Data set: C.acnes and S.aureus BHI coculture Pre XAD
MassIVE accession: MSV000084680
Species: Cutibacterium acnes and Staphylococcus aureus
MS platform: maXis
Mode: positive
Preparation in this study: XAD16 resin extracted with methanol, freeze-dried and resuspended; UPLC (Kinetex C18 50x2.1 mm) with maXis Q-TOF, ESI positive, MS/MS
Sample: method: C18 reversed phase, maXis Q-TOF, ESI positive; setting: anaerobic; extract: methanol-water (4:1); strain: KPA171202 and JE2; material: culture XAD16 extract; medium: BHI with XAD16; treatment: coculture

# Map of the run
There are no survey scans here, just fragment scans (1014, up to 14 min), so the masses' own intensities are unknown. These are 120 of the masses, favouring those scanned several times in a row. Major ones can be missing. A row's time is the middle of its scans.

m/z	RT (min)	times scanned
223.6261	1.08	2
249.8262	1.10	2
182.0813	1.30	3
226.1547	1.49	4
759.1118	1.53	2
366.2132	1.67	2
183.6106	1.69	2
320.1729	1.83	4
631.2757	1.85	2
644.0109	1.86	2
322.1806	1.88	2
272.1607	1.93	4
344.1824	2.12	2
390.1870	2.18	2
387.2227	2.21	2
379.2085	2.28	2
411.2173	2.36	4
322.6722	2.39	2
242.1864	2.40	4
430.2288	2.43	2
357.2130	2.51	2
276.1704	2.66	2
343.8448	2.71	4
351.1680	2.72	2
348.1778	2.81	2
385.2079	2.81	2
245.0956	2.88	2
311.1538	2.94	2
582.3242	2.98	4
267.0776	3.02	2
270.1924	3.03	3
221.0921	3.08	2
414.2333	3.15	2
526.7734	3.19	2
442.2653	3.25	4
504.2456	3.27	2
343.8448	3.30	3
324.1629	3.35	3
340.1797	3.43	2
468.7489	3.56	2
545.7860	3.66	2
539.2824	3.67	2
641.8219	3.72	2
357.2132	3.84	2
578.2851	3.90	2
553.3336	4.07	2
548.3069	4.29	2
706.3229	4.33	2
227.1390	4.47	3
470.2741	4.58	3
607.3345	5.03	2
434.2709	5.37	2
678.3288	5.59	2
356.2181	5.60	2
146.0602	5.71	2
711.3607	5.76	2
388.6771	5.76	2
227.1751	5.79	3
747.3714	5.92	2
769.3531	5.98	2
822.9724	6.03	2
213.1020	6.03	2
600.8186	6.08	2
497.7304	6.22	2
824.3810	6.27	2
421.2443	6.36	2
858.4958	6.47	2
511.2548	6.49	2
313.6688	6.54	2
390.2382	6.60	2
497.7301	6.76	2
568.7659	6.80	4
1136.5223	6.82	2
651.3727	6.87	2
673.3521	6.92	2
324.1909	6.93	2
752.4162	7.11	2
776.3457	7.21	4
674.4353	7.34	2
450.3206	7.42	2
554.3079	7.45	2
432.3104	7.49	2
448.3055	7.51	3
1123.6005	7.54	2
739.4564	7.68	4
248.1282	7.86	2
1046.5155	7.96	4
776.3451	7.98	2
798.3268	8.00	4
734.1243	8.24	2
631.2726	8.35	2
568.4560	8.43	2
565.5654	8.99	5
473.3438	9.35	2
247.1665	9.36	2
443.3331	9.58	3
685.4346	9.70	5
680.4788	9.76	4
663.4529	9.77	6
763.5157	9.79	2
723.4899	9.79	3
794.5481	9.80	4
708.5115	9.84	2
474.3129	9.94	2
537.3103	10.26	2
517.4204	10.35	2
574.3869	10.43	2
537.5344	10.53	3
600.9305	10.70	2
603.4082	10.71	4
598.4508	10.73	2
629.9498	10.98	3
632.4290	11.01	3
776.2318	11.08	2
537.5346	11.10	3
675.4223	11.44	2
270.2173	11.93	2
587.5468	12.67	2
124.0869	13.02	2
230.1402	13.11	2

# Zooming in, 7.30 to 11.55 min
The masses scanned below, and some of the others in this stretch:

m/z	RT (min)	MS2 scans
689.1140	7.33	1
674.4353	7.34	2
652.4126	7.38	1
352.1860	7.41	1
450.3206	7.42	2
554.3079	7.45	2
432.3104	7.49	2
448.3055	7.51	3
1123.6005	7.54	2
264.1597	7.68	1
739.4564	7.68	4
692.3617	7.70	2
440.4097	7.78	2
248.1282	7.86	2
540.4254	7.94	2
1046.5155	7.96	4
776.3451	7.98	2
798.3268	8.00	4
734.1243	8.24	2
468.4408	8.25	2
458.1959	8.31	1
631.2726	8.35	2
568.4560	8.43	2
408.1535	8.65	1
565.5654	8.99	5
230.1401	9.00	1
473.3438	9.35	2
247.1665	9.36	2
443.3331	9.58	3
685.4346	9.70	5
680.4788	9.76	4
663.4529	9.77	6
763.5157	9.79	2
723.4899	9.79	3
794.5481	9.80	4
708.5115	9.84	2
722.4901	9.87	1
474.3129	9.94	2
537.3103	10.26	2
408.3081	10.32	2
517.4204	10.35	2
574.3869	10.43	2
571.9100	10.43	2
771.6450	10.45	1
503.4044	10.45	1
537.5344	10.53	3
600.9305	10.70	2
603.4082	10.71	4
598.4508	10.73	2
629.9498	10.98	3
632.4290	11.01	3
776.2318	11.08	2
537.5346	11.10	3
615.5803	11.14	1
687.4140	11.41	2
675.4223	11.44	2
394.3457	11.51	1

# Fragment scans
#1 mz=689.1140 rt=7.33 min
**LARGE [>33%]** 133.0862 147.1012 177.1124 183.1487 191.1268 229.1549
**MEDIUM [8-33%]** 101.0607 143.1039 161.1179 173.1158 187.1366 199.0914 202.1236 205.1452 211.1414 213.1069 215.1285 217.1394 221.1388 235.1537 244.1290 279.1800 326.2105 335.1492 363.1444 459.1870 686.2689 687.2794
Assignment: Small ions: 161.1179 C8H17O3+, 101.0607 C5H9O2+. No confident formula. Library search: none.

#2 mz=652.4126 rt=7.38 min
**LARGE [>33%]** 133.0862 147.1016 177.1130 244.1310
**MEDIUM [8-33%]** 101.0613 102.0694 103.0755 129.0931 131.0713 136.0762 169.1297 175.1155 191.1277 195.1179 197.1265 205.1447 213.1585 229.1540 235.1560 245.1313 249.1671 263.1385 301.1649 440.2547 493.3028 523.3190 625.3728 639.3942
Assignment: Best ion formula, uncertain: C28H62NO15+.
Annotated peaks: 103.0755 = C5H11O2+; 131.0713 = C6H11O3+; 133.0862 = C6H13O3+; 147.1016 = C7H15O3+; 177.1130 = C8H17O4+; 191.1277 = C9H19O4+; 195.1179 = C15H15+; 205.1447 = C10H21O4+; 235.1560 = C14H21NO2+•; 245.1313 = C19H17+; 301.1649 = C15H25O6+

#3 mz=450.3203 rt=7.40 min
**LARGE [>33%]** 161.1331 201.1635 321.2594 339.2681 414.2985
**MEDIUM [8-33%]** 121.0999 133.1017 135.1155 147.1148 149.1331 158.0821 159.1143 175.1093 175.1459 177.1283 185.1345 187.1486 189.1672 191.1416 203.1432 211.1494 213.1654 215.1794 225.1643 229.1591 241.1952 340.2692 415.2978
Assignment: [M+H]+ of C26H43NO5; a weak lead is Glycoursodeoxycholic acid, CC(CCC(=O)NCC(=O)O)C1CCC2C3C(O)CC4CC(O)CCC4(C)C3CCC12C or something close to it.
Annotated peaks: 133.1017 = C10H13+; 149.1331 = C11H17+; 158.0821 = C7H12NO3+; 161.1331 = C12H17+; 177.1283 = C12H17O+; 187.1486 = C14H19+; 201.1635 = C15H21+; 203.1432 = C14H19O+; 211.1494 = C16H19+; 215.1794 = C16H23+; 225.1643 = C17H21+; 229.1591 = C16H21O+; 241.1952 = C18H25+; 321.2594 = C24H33+; 339.2681 = C24H35O+; 414.2985 = C26H40NO3+ (2 H2O lost)

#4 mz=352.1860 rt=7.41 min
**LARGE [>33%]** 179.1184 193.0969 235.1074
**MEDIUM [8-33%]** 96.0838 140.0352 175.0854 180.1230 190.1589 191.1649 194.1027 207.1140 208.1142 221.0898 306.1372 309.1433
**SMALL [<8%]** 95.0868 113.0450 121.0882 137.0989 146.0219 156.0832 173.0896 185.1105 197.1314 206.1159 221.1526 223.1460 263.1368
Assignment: Best ion formula, uncertain: C17H26N3O5+.
Annotated peaks: 140.0352 = C6H6NO3+; 179.1184 = C10H15N2O+ (C7H11NO4 lost); 190.1589 = C13H20N+ (C4H6N2O5 lost); 193.0969 = C10H13N2O2+ (C7H13NO3 lost); 197.1314 = C15H17+ (C2H9N3O5 lost); 207.1140 = C11H15N2O2+ (C6H11NO3 lost); 235.1074 = C12H15N2O3+ (C5H11NO2 lost); 309.1433 = C15H21N2O5+ (C2H5N lost)

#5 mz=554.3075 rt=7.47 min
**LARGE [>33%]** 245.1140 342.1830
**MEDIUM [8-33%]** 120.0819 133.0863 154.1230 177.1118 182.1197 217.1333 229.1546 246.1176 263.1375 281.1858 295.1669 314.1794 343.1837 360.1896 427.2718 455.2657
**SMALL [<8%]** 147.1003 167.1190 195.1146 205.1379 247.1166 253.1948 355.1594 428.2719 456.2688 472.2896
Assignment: Small ions: 154.1230 C9H16NO+, 133.0863 C6H13O3+, 120.0819 C8H10N+. No confident formula. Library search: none.

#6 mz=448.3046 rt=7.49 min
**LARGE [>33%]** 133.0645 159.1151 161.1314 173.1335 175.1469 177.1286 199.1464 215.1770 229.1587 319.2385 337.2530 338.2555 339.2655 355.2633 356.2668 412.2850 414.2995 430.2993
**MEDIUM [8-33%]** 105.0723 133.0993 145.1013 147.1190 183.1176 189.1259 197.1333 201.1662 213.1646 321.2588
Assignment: The ion is C26H42NO5+. A better scan would help confirm this.

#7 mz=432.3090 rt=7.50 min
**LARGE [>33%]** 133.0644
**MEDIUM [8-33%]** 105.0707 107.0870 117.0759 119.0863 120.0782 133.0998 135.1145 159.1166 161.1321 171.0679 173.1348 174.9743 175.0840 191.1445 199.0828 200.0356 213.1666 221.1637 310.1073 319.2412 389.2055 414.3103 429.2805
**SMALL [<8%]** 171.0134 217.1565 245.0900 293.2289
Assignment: The ion is C26H42NO4+. A better scan would help confirm this.
Annotated peaks: 105.0707 = C8H9+; 119.0863 = C9H11+; 133.0644 = C9H9O+; 159.1166 = C12H15+; 161.1321 = C12H17+; 199.0828 = C9H13NO4+•; 319.2412 = C24H31+

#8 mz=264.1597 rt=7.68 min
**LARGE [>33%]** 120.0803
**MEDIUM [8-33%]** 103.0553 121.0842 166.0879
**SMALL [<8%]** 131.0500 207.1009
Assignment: Best ion formula, uncertain: C15H22NO3+. This spectrum alone may not be enough to confirm it.
Possible structures for C15H21NO3 [M+H]+ (probability): 0.17 Phe-C6:0, CCCCCC(=O)NC(Cc1ccccc1)C(=O)O; 0.04 2-(4-methylpentanoylamino)-3-phenylpropanoic acid, CC(C)CCC(=O)NC(Cc1ccccc1)C(=O)O; 0.79 not listed
Annotated peaks: 103.0553 = C8H7+ (C7H15NO3 lost); 120.0803 = C8H10N+ (C7H12O3 lost); 131.0500 = C9H7O+ (C6H15NO2 lost)

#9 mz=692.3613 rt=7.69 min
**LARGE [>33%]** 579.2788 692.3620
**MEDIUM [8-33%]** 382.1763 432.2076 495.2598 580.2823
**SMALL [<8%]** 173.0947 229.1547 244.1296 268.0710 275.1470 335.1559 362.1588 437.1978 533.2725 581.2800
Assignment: Ion C35H51N5NaO8+, likely [M+Na]+ of C35H51N5O8; structure open. This ion alone may not settle the call.
Annotated peaks: 229.1547 = C11H21N2O3+; 533.2725 = C28H38N4NaO5+ (C7H13NO3 lost); 581.2800 = C30H42N2NaO8+ (C5H9N3 lost); 692.3620 = C35H51N5NaO8+ precursor

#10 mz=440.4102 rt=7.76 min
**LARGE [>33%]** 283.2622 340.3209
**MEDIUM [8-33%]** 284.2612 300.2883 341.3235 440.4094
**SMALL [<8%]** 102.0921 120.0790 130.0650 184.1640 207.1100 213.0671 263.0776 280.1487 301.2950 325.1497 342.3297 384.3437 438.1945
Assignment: Ion C27H54NO3+, likely [M+H]+ of C27H53NO3; structure open. Class: Fatty Acyls. A better scan would help confirm this.
Possible structures for C27H53NO3 [M+H]+ (probability): 0.17 CCCCCCCCCCCCCCCC(=O)OCCN1C(C)(C)CC(O)CC1(C)C (in silico); 0.83 not listed
Annotated peaks: 102.0921 = C5H12NO+; 283.2622 = C18H35O2+ (C9H19NO lost); 300.2883 = C18H38NO2+ (C9H16O lost); 340.3209 = C21H42NO2+ (C6H12O lost); 440.4094 = C27H54NO3+ precursor

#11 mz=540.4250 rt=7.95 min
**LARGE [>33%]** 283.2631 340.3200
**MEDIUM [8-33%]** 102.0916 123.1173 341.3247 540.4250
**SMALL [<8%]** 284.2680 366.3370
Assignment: Ion C31H58NO6+, likely [M+H]+ of C31H57NO6; structure open. Class: Fatty Acyls.
Possible structures for C31H57NO6 [M+H]+ (probability): 0.23 CCCCCCCCCCCCCCCC(=O)OCCN1C(C)(C)CC(OC(=O)CCC(=O)O)CC1(C)C (in silico); 0.77 not listed
Annotated peaks: 102.0916 = C5H12NO+; 123.1173 = C9H15+; 283.2631 = C18H35O2+; 340.3200 = C21H42NO2+; 366.3370 = C23H44NO2+ (C8H14O4 lost); 540.4250 = C31H58NO6+ precursor

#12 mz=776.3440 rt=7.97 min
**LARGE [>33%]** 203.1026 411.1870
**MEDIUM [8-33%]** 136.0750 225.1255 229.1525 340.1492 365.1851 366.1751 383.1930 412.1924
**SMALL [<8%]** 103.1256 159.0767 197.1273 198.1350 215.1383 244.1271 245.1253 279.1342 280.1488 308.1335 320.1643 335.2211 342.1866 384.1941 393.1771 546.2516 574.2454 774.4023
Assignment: Ion C35H50N7O13+, likely [M+H]+ of C35H49N7O13; structure open. Class: Polypeptides.
Annotated peaks: 136.0750 = C8H10NO+; 159.0767 = C6H11N2O3+; 198.1350 = C8H16N5O+; 203.1026 = C8H15N2O4+; 215.1383 = C10H19N2O3+; 225.1255 = C14H15N3+•; 245.1253 = C9H17N4O4+; 320.1643 = C21H22NO2+; 365.1851 = C22H25N2O3+

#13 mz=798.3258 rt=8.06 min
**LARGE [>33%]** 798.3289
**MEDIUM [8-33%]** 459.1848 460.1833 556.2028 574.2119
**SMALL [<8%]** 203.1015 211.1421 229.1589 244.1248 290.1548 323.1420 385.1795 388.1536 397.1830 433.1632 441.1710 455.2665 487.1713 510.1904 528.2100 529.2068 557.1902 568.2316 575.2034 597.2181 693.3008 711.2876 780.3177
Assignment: Comes out with scan 12, and together they fit one molecule, C35H49N7O13, as [M+H]+ there and [M+Na]+ here. That would make the ion C35H49N7NaO13+.
Annotated peaks: 211.1421 = C9H20N2NaO2+; 229.1589 = C16H21O+; 244.1248 = C5H18N5O6+; 693.3008 = C32H45N4O13+ (C3H4N3Na lost); 780.3177 = C35H47N7NaO12+ (H2O lost); 798.3289 = C35H49N7NaO13+ precursor

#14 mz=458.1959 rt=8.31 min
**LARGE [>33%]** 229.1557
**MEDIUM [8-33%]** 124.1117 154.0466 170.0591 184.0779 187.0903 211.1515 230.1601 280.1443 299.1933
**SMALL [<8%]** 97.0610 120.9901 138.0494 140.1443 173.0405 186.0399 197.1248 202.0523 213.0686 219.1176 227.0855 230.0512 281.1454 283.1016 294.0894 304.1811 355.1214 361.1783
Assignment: Best ion formula, uncertain: C20H32N3O7S+.
Possible structures for C20H31N3O7S [M+H]+ (probability): 0.05 CC(O)C1C(=O)N2C(C(=O)O)=C(SCCNC(=O)CCNC(=O)CC(C)(C)CO)CC12 (in silico); 0.05 CC(O)C1C(=O)N2C(C(=O)O)=C(SCCNC(=O)CCNC(=O)C(O)C(C)(C)C)CC12 (in silico); 0.90 not listed
Annotated peaks: 124.1117 = C8H14N+; 140.1443 = C9H18N+; 173.0405 = C2H9N2O7+; 186.0399 = C7H8NO5+; 187.0903 = C8H15N2OS+; 211.1515 = C13H23S+; 213.0686 = C9H13N2O2S+; 229.1557 = C11H21N2O3+; 280.1443 = C17H18N3O+; 283.1016 = C14H19O4S+ (C6H13N3O3 lost); 294.0894 = C13H16N3O3S+ (C7H16O4 lost); 355.1214 = C17H23O6S+ (C3H9N3O lost)

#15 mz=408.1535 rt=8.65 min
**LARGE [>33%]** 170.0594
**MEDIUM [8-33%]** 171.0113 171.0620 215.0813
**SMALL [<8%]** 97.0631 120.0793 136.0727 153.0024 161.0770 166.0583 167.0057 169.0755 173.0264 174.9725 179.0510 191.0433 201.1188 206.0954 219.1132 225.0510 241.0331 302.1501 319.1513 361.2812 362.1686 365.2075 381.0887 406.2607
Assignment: Ranked ion formulas (unconfirmed): C20H21F3N3O3+ 0.18. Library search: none.

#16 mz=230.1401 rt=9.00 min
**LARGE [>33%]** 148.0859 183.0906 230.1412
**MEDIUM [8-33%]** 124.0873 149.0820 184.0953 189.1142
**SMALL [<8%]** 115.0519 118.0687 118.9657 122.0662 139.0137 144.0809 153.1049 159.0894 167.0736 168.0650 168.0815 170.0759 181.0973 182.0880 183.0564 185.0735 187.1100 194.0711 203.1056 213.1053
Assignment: Best ion formula, uncertain: C12H16N5+. This ion alone may not settle the call.

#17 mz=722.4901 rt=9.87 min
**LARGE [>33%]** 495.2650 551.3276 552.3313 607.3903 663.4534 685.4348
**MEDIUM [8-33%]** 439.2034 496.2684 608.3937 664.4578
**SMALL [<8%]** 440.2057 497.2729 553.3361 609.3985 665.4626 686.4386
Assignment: No confident formula. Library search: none.

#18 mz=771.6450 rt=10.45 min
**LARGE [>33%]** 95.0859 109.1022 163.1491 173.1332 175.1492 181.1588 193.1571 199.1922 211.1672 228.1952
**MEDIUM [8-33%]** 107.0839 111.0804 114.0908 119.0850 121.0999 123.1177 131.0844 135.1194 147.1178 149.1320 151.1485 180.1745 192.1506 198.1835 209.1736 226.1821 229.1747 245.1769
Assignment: Small ions: 173.1332 C13H17+, 163.1491 C12H19+, 151.1485 C11H19+, 149.1320 C11H17+, 147.1178 C11H15+, 123.1177 C9H15+, 119.0850 C9H11+, 109.1022 C8H13+, 95.0859 C7H11+. No confident formula. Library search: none.

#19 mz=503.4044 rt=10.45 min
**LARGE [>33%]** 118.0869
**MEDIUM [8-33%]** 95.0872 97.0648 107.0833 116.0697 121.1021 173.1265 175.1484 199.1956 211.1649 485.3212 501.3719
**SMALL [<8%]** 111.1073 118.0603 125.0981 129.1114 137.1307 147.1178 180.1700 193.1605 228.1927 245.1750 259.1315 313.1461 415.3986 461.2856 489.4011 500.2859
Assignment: Small ions: 147.1178 C11H15+, 121.1021 C9H13+, 118.0869 C5H12NO2+, 116.0697 C5H10NO2+. No confident formula. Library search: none.

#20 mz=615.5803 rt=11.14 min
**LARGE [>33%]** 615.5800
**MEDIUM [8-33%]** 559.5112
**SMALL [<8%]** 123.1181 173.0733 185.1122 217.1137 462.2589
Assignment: Best ion formula, uncertain: C38H76N2NaO2+. This ion alone may not settle the call.

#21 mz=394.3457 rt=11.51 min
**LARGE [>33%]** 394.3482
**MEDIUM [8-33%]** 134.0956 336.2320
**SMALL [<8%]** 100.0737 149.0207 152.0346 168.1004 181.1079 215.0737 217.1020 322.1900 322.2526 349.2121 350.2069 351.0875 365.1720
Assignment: [M+H]+ of C28H43N; a weak lead is DODPA, CC(C)(C)CC(C)(C)c1ccc(Nc2ccc(C(C)(C)CC(C)(C)C)cc2)cc1 or something close to it.

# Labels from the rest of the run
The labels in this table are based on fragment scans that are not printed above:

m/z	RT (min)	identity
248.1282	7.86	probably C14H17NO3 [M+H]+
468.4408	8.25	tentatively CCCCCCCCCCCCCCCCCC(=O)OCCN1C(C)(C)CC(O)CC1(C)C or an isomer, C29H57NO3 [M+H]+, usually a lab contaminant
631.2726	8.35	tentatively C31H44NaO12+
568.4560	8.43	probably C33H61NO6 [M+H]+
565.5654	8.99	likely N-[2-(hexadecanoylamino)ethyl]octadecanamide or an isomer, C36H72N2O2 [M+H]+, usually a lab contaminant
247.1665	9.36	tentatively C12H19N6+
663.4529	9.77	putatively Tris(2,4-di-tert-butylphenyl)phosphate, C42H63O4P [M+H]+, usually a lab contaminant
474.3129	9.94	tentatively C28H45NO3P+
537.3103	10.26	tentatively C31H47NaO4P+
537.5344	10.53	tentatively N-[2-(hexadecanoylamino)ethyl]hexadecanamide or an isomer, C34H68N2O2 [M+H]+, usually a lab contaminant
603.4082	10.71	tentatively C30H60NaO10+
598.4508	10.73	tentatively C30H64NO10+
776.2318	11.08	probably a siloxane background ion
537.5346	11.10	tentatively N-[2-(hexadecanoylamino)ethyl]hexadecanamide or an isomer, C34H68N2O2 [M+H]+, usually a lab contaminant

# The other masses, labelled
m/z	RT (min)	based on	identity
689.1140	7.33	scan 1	no label
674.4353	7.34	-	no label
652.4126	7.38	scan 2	tentatively C28H62NO15+
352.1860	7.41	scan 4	tentatively C17H26N3O5+
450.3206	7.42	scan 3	tentatively Glycoursodeoxycholic acid or an isomer, C26H43NO5 [M+H]+
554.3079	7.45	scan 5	no label
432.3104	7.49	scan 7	probably C26H42NO4+
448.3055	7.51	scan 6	probably C26H42NO5+
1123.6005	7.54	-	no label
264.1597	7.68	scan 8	tentatively C15H22NO3+
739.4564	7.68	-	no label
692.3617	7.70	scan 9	probably C35H51N5O8 [M+Na]+
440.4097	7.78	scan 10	probably C27H53NO3 [M+H]+
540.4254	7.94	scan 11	probably C31H57NO6 [M+H]+
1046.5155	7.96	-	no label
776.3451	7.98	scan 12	probably C35H49N7O13 [M+H]+
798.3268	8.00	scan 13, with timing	probably [M+Na]+ of the molecule that gives 776.3451 (C35H49N7O13)
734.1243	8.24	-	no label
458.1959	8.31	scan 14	tentatively C20H32N3O7S+
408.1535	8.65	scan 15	no label
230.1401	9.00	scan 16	tentatively C12H16N5+
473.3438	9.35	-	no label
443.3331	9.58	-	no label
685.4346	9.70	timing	probably [M+Na]+ of the molecule that gives 663.4529 (putatively Tris(2,4-di-tert-butylphenyl)phosphate), usually a lab contaminant
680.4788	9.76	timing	probably [M+NH4]+ of the molecule that gives 663.4529 (putatively Tris(2,4-di-tert-butylphenyl)phosphate), usually a lab contaminant
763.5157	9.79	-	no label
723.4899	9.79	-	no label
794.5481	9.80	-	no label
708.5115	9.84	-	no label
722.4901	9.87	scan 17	no label
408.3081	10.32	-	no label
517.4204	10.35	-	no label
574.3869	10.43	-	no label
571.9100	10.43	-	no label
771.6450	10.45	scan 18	no label
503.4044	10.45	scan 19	no label
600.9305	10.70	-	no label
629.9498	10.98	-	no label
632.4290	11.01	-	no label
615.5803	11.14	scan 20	tentatively C38H76N2NaO2+
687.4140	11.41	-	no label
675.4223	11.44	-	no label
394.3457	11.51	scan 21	tentatively DODPA or an isomer, C28H43N [M+H]+, usually a lab contaminant

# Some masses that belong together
- At 7.98 min, 2 masses probably come from one molecule, C35H49N7O13: 776.3451 [M+H]+ and 798.3268 [M+Na]+.
- At 9.77 min, 3 masses probably come from one molecule, putatively Tris(2,4-di-tert-butylphenyl)phosphate (C42H63O4P), usually a lab contaminant: 663.4529 [M+H]+, 685.4346 [M+Na]+ and 680.4788 [M+NH4]+.